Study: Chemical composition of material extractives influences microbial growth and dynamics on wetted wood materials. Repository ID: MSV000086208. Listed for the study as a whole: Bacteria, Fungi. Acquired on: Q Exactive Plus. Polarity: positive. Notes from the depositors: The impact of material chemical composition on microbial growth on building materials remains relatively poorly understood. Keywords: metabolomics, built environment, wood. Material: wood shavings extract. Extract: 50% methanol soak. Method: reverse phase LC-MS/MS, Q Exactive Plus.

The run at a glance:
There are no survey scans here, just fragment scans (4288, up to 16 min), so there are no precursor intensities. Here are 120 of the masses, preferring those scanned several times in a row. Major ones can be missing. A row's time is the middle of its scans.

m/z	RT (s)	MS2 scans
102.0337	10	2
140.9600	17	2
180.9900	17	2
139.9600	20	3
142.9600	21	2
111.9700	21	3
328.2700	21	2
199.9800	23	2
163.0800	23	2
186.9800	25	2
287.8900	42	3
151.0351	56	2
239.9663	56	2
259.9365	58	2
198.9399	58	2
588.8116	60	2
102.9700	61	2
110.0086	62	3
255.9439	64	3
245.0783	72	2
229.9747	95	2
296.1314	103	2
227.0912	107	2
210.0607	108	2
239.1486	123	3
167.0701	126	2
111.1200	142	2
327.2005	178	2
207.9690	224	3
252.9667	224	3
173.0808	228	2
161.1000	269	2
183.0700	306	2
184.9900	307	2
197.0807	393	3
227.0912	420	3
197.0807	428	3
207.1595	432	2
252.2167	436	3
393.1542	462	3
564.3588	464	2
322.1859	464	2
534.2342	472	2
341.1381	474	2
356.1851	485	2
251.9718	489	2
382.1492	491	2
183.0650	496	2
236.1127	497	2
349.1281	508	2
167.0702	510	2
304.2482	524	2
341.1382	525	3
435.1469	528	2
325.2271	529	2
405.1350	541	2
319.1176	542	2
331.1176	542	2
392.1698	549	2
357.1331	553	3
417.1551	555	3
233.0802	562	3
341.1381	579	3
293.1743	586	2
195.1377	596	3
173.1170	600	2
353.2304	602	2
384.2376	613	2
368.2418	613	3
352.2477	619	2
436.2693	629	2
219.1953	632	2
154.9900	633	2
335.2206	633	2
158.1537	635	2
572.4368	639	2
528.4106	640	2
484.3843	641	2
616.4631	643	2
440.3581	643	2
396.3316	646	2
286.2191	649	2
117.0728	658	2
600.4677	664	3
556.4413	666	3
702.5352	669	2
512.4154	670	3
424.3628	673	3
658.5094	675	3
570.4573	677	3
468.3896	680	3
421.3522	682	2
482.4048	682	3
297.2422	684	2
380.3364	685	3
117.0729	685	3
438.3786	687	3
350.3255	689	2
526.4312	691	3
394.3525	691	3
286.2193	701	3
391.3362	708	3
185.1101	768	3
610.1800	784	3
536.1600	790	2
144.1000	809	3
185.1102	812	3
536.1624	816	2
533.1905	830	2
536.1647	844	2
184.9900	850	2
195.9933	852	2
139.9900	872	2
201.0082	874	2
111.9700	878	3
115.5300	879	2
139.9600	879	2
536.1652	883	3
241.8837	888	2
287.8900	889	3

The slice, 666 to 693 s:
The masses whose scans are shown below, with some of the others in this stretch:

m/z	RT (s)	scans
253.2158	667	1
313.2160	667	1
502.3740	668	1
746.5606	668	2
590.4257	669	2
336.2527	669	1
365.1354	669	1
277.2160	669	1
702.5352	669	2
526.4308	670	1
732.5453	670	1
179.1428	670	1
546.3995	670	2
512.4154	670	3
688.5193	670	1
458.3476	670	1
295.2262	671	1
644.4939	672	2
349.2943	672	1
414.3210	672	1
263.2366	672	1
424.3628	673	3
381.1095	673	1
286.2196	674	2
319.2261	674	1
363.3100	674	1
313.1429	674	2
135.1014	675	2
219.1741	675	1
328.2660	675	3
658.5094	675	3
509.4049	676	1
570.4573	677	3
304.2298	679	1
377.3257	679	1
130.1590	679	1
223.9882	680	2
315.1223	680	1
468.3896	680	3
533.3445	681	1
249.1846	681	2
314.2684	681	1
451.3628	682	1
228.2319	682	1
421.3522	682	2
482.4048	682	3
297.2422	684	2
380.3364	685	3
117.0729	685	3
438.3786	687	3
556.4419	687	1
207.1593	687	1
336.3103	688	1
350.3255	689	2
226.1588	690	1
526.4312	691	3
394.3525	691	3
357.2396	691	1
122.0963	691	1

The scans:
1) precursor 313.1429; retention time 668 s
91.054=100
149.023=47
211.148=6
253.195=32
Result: [M+H]+ of C19H20O4: Benzyl butyl phthalate, CCCCOC(=O)c1ccccc1C(=O)OCc1ccccc1, or an isomer much like it.
Annotated peaks:
  91.054 C7H7+
  149.023 C8H5O3+
  211.148 C16H19+

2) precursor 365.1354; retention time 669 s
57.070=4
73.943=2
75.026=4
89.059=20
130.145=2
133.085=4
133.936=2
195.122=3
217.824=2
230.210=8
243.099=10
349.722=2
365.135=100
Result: [M+Na]+ of C20H22O5; best candidate, uncertain: Di(propylene glycol) dibenzoate, CC(COCC(C)OC(=O)c1ccccc1)OC(=O)c1ccccc1. Another ion of the same compound would help confirm this.
Annotated peaks:
  57.070 C4H9+
  243.099 C13H16NaO3+
  365.135 C20H22NaO5+ (precursor)

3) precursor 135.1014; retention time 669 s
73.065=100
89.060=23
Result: Composition C6H15O3+; not identified further.
Annotated peaks:
  73.065 C4H9O+ (loss of C2H6O2)
  89.060 C4H9O2+ (loss of C2H6O)

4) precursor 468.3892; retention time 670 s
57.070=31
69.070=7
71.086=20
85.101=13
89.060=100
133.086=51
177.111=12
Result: Tentatively Hexaethylene glycol monododecyl ether, CCCCCCCCCCCCOCCOCCOCCOCCOCCOCCO or a related isomer (C24H50O7, [M+NH4]+).
Annotated peaks:
  57.070 C4H9+
  69.070 C5H9+
  71.086 C5H11+
  85.101 C6H13+

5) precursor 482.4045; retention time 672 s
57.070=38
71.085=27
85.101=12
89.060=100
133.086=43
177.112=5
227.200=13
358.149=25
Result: C25H56NO7+; most likely C25H52O7 as [M+NH4]+. No structure assigned.
Annotated peaks:
  57.070 C4H9+
  71.085 C5H11+
  85.101 C6H13+
  227.200 C14H27O2+

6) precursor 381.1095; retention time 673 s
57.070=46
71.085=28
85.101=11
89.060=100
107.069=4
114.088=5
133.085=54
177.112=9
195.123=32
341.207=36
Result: Appears at about the same time as scan 2, and the two masses fit one molecule, C20H22O5, as [M+Na]+ there and [M+K]+ here. Going by this scan only: Low-mass fragments fit 89.060 C4H9O2+, 85.101 C6H13+, 71.085 C5H11+, 57.070 C4H9+. Often a marker: 89.060 (polyethylene glycol unit); isomers are possible. Ranked ion formulas (unconfirmed): C18H22O7P+, score 0.37.

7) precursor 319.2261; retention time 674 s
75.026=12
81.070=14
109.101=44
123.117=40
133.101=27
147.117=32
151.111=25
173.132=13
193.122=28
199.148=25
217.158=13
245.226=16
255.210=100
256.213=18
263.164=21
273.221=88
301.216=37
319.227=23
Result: Composition C20H31O3+; not identified further.
Annotated peaks:
  81.070 C6H9+
  109.101 C8H13+
  123.117 C9H15+
  133.101 C10H13+
  147.117 C11H15+
  151.111 C10H15O+
  173.132 C13H17+
  193.122 C12H17O2+
  199.148 C15H19+
  217.158 C15H21O+
  245.226 C18H29+ (loss of C2H2O3)
  255.210 C19H27+ (loss of CH2O2 + H2O)
  263.164 C16H23O3+ (loss of C4H8)
  273.221 C19H29O+ (loss of CH2O2)
  301.216 C20H29O2+ (loss of H2O)
  319.227 C20H31O3+ (precursor)

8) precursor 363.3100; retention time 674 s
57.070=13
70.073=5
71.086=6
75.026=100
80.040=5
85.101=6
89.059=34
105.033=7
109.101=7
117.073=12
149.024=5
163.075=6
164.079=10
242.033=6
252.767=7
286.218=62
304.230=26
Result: Composition C20H43O5+; not identified further. Another ion of the same compound would help confirm this. Much of the strong signal is not assigned to this ion.

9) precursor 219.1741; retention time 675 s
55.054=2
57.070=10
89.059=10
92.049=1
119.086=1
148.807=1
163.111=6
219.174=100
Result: Composition C15H23O+; not identified further.
Annotated peaks:
  55.054 C4H7+
  57.070 C4H9+
  119.086 C9H11+
  163.111 C11H15O+ (loss of C4H8)
  219.174 C15H23O+ (precursor)

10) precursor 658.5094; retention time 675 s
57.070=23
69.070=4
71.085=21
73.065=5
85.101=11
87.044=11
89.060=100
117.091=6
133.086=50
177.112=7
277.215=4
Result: Tentatively C13-Alcohol-10-ethoxylate, CCCCCCCCCCCCCOCCOCCOCCOCCOCCOCCOCCOCCOCCOCCO or a related isomer (C33H68O11, [M+NH4]+). Likely class: Organooxygen compounds.
Possible structures for C33H68O11 [M+NH4]+ (probability):
  0.38 C13-Alcohol-10-ethoxylate, CCCCCCCCCCCCCOCCOCCOCCOCCOCCOCCOCCOCCOCCOCCO
  0.04 CC(C)CCCCCCCCCCOCCOCCOCCOCCOCCOCCOCCOCCOCCOCCO
  0.58 none of these
Annotated peaks:
  57.070 C4H9+
  69.070 C5H9+
  71.085 C5H11+
  73.065 C4H9O+
  85.101 C6H13+
  87.044 C4H7O2+
  89.060 C4H9O2+
  117.091 C6H13O2+
  133.086 C6H13O3+
  177.112 C8H17O4+
  277.215 C18H29O2+

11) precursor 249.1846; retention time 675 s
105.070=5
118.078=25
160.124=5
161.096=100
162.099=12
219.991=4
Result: C16H25O2+; most likely C16H24O2 as [M+H]+. No structure assigned.
Annotated peaks:
  105.070 C8H9+
  118.078 C9H10+•
  161.096 C11H13O+ (loss of C5H12O)

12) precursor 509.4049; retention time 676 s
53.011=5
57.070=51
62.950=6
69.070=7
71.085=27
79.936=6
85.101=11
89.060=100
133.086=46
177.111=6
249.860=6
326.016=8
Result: C27H57O8+; most likely C27H56O8 as [M+H]+. No structure assigned.
Annotated peaks:
  57.070 C4H9+
  69.070 C5H9+
  71.085 C5H11+
  85.101 C6H13+

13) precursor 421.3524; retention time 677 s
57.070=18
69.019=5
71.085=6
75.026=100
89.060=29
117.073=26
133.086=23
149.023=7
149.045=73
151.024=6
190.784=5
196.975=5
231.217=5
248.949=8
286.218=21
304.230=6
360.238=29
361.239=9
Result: Composition C23H49O6+; not identified further. Another ion of the same compound would help confirm this. Much of the strong signal is not assigned to this ion.

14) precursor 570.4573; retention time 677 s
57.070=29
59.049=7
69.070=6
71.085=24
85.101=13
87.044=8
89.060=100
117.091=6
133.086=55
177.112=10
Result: Tentatively CCCCCCCCCCCCCOCCOCCOCCOCCOCCOCCOCCOCCO or a related isomer (C29H60O9, [M+NH4]+).
Annotated peaks:
  57.070 C4H9+
  59.049 C3H7O+
  69.070 C5H9+
  71.085 C5H11+
  85.101 C6H13+
  87.044 C4H7O2+
  89.060 C4H9O2+
  117.091 C6H13O2+
  133.086 C6H13O3+
  177.112 C8H17O4+

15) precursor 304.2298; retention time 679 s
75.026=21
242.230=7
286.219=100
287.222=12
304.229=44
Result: Mass differences fit H2O to 286.219. Ranked ion formulas (unconfirmed): C16H34NO2S+, score 0.41.

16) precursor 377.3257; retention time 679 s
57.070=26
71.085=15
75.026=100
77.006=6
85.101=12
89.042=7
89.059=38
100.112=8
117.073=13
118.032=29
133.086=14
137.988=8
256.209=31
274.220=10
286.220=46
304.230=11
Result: C21H45O5+; most likely C21H44O5 as [M+H]+. No structure assigned. Much of the strong signal is not assigned to this ion.

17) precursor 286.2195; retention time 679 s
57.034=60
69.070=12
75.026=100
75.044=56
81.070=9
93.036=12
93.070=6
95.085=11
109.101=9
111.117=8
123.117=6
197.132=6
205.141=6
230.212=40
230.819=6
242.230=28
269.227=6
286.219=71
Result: Mass differences fit CO2 to 242.230. Low-mass fragments fit 123.117 C9H15+, 111.117 C8H15+, 109.101 C8H13+, 95.085 C7H11+, 81.070 C6H9+, 75.044 C3H7O2+, 69.070 C5H9+, 57.034 C3H5O+.

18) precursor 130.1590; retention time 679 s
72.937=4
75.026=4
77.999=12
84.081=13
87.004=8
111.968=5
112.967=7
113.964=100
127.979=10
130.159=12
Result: Composition C8H20N+; not identified further. A better scan would help confirm this. Much of the strong signal is not assigned to this ion.

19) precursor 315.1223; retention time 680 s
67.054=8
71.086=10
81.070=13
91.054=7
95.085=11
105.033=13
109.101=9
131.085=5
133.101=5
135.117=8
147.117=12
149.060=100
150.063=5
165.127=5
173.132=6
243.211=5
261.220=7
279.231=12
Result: [M+H]+ of C18H18O5, probably Diethylene glycol dibenzoate, O=C(OCCOCCOC(=O)c1ccccc1)c1ccccc1.
Possible structures for C18H18O5 [M+H]+ (probability):
  0.76 Diethylene glycol dibenzoate, O=C(OCCOCCOC(=O)c1ccccc1)c1ccccc1
  0.24 none of these
Annotated peaks:
  67.054 C5H7+
  71.086 C5H11+
  81.070 C6H9+
  91.054 C7H7+
  95.085 C7H11+
  105.033 C7H5O+ benzoyl
  109.101 C8H13+
  131.085 C10H11+
  133.101 C10H13+
  135.117 C10H15+
  147.117 C11H15+
  149.060 C9H9O2+

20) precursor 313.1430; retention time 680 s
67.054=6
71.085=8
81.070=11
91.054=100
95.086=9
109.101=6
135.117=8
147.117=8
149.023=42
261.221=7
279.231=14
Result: Likely Benzyl butyl phthalate, CCCCOC(=O)c1ccccc1C(=O)OCc1ccccc1 or a close isomer (C19H20O4, [M+H]+).
Annotated peaks:
  67.054 C5H7+
  71.085 C5H11+
  81.070 C6H9+
  91.054 C7H7+
  95.086 C7H11+
  109.101 C8H13+
  135.117 C10H15+
  147.117 C11H15+
  149.023 C8H5O3+

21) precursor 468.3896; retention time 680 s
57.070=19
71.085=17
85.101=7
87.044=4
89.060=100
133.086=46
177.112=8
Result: Tentatively Hexaethylene glycol monododecyl ether, CCCCCCCCCCCCOCCOCCOCCOCCOCCOCCO or a related isomer (C24H50O7, [M+NH4]+).
Annotated peaks:
  57.070 C4H9+
  71.085 C5H11+
  85.101 C6H13+
  87.044 C4H7O2+

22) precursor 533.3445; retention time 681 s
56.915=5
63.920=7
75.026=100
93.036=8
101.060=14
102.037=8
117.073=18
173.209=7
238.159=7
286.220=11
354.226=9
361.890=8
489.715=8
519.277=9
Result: Composition C26H54KO8+; not identified further. Another ion of the same compound would help confirm this. Much of the strong signal is not assigned to this ion.

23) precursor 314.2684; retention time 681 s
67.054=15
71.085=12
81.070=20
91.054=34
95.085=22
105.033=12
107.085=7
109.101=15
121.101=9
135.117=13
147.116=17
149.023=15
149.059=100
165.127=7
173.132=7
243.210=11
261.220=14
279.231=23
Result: Composition C18H36NO3+; not identified further.
Annotated peaks:
  67.054 C5H7+
  71.085 C5H11+
  81.070 C6H9+
  91.054 C7H7+
  95.085 C7H11+
  105.033 C7H5O+
  107.085 C8H11+
  109.101 C8H13+
  121.101 C9H13+
  135.117 C10H15+
  147.116 C11H15+
  165.127 C11H17O+
  243.210 C18H27+
  261.220 C18H29O+ (loss of 2 H2O + NH3)
  279.231 C18H31O2+ (loss of H2O + NH3)

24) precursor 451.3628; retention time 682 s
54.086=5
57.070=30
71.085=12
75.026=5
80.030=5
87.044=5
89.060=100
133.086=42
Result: Elutes with scan 4, and together they fit one molecule, C24H50O7, as [M+NH4]+ there and [M+H]+ here. Tentatively Hexaethylene glycol monododecyl ether, CCCCCCCCCCCCOCCOCCOCCOCCOCCOCCO or a related isomer (C24H50O7, [M+H]+).
Annotated peaks:
  57.070 C4H9+
  71.085 C5H11+
  87.044 C4H7O2+

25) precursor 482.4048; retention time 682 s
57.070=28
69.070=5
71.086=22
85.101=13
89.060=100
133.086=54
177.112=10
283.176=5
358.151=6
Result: C25H56NO7+; most likely C25H52O7 as [M+NH4]+. No structure assigned. Likely class: Organooxygen compounds.
Annotated peaks:
  57.070 C4H9+
  69.070 C5H9+
  71.086 C5H11+
  85.101 C6H13+
  283.176 C12H27O7+

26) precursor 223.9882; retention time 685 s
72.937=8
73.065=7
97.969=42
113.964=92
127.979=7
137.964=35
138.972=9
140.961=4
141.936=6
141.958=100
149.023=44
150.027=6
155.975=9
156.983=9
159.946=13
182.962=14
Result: Likely inorganic or metal-containing ion.

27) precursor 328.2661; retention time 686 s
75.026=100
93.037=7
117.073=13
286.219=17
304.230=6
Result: Mass differences fit C3H6 to 286.219. Ranked ion formulas (unconfirmed): C19H38NOS+, score 0.34.

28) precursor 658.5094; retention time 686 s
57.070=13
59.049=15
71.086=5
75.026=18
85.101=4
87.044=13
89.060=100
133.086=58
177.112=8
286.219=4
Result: Tentatively C13-Alcohol-10-ethoxylate, CCCCCCCCCCCCCOCCOCCOCCOCCOCCOCCOCCOCCOCCOCCO or a related isomer (C33H68O11, [M+NH4]+).
Annotated peaks:
  57.070 C4H9+
  59.049 C3H7O+
  71.086 C5H11+
  85.101 C6H13+
  87.044 C4H7O2+
  89.060 C4H9O2+
  133.086 C6H13O3+
  177.112 C8H17O4+

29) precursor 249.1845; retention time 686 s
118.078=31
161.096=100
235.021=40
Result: Composition C16H25O2+; not identified further. May be an in-source fragment.
Annotated peaks:
  118.078 C9H10+•
  161.096 C11H13O+ (loss of C5H12O)

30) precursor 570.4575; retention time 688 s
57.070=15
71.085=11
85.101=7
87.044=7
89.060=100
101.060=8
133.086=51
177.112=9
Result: Tentatively CCCCCCCCCCCCCOCCOCCOCCOCCOCCOCCOCCOCCO or a related isomer (C29H60O9, [M+NH4]+). Likely class: Organooxygen compounds.
Annotated peaks:
  57.070 C4H9+
  71.085 C5H11+
  85.101 C6H13+
  87.044 C4H7O2+
  89.060 C4H9O2+
  101.060 C5H9O2+
  133.086 C6H13O3+
  177.112 C8H17O4+

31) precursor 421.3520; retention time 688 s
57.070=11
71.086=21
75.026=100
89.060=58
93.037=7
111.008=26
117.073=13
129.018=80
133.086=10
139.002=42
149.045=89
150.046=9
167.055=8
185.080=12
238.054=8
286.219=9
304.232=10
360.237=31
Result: Composition C23H49O6+; not identified further. Another ion of the same compound would help confirm this.

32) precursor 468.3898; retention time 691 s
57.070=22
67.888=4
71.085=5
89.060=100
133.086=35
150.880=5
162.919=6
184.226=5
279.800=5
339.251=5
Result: Tentatively Hexaethylene glycol monododecyl ether, CCCCCCCCCCCCOCCOCCOCCOCCOCCOCCO or a related isomer (C24H50O7, [M+NH4]+). Likely class: Organooxygen compounds.
Annotated peaks:
  57.070 C4H9+
  71.085 C5H11+

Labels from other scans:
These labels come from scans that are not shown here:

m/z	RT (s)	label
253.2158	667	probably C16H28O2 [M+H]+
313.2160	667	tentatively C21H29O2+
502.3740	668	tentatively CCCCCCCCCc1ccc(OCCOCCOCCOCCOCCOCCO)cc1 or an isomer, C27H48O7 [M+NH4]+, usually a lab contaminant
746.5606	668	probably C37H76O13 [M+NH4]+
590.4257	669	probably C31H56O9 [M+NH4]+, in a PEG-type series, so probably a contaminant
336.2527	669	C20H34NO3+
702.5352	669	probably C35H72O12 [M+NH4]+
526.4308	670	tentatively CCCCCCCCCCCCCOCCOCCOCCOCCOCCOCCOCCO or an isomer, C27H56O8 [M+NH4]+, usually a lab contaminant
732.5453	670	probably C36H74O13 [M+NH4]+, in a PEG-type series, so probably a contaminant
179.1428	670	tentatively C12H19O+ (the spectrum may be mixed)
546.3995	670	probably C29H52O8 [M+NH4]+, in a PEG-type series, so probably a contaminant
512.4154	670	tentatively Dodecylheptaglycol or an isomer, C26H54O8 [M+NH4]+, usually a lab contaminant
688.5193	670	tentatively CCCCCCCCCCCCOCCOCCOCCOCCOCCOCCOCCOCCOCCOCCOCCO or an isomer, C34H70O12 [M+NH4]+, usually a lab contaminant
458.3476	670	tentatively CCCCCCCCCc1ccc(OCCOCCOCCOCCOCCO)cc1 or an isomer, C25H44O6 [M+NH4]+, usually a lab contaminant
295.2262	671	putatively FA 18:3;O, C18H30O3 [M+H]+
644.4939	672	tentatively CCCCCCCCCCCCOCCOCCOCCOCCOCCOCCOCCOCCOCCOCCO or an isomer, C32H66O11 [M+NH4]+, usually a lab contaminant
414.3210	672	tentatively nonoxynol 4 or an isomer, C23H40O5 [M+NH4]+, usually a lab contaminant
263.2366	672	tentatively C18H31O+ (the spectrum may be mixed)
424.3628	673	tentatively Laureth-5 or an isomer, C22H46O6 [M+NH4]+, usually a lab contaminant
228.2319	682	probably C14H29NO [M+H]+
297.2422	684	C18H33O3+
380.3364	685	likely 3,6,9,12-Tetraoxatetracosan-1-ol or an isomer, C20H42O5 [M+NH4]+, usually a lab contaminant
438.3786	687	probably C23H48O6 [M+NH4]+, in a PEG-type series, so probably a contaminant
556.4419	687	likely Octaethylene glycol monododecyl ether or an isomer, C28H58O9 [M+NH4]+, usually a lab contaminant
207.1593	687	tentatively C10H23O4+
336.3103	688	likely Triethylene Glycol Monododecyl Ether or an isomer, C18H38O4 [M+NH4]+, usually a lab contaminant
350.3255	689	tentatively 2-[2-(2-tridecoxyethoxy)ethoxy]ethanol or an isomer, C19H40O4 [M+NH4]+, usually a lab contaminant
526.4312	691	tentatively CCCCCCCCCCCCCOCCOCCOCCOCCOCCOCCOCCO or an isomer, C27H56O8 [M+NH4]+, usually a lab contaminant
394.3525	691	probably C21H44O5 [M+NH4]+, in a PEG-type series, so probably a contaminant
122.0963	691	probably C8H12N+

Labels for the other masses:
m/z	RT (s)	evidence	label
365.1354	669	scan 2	tentatively Di(propylene glycol) dibenzoate, C20H22O5 [M+Na]+, usually a lab contaminant
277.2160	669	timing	probably [M+H-H2O]+ of the molecule that gives 295.2262 (putatively FA 18:3;O)
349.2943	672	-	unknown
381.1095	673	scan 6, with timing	probably [M+K]+ of the molecule that gives 365.1354 (tentatively Di(propylene glycol) dibenzoate), usually a lab contaminant
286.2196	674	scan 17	unknown
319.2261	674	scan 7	C20H31O3+
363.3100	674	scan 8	probably C20H43O5+ (the spectrum may be mixed)
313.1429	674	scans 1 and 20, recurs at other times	Benzyl butyl phthalate or an isomer, C19H20O4 [M+H]+, usually a lab contaminant (perhaps background, or a peak's tail)
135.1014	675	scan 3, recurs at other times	C6H15O3+ (perhaps background, or a peak's tail)
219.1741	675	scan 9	C15H23O+
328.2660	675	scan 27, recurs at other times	unknown (perhaps background, or a peak's tail)
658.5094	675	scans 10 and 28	tentatively C13-Alcohol-10-ethoxylate or an isomer, C33H68O11 [M+NH4]+, usually a lab contaminant
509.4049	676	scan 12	probably C27H56O8 [M+H]+
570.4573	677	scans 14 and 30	tentatively CCCCCCCCCCCCCOCCOCCOCCOCCOCCOCCOCCOCCO or an isomer, C29H60O9 [M+NH4]+, usually a lab contaminant
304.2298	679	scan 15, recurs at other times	unknown (perhaps background, or a peak's tail)
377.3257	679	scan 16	probably C21H44O5 [M+H]+ (the spectrum may be mixed)
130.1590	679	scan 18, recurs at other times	probably C8H20N+ (the spectrum may be mixed) (perhaps background, or a peak's tail)
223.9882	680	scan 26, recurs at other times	probably an inorganic or metal-containing ion (perhaps background, or a peak's tail)
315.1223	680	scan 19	likely Diethylene glycol dibenzoate, C18H18O5 [M+H]+, usually a lab contaminant
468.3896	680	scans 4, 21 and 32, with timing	probably [M+NH4]+ of the molecule that gives 451.3628 (tentatively Hexaethylene glycol monododecyl ether or an isomer), usually a lab contaminant
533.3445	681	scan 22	probably C26H54KO8+ (the spectrum may be mixed)
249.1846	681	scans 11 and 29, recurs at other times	probably C16H24O2 [M+H]+ (perhaps background, or a peak's tail)
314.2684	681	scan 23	C18H36NO3+
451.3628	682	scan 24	tentatively Hexaethylene glycol monododecyl ether or an isomer, C24H50O7 [M+H]+, usually a lab contaminant
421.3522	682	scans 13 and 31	probably C23H49O6+ (the spectrum may be mixed)
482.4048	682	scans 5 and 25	probably C25H52O7 [M+NH4]+, in a PEG-type series, so probably a contaminant
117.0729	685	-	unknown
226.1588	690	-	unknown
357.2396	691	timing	probably [M+K]+ of the molecule that gives 336.3103 (likely Triethylene Glycol Monododecyl Ether or an isomer), usually a lab contaminant

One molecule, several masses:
- At 669 s, 2 masses probably come from one molecule, tentatively Di(propylene glycol) dibenzoate (C20H22O5), usually a lab contaminant: 365.1354 [M+Na]+ and 381.1095 [M+K]+.
- At 671 s, 2 masses probably come from one molecule, putatively FA 18:3;O (C18H30O3): 295.2262 [M+H]+ and 277.2160 [M+H-H2O]+.
- At 682 s, 2 masses probably come from one molecule, tentatively Hexaethylene glycol monododecyl ether or an isomer (C24H50O7), usually a lab contaminant: 451.3628 [M+H]+ and 468.3896 [M+NH4]+.
- At 688 s, 2 masses probably come from one molecule, likely Triethylene Glycol Monododecyl Ether or an isomer (C18H38O4), usually a lab contaminant: 336.3103 [M+NH4]+ and 357.2396 [M+K]+.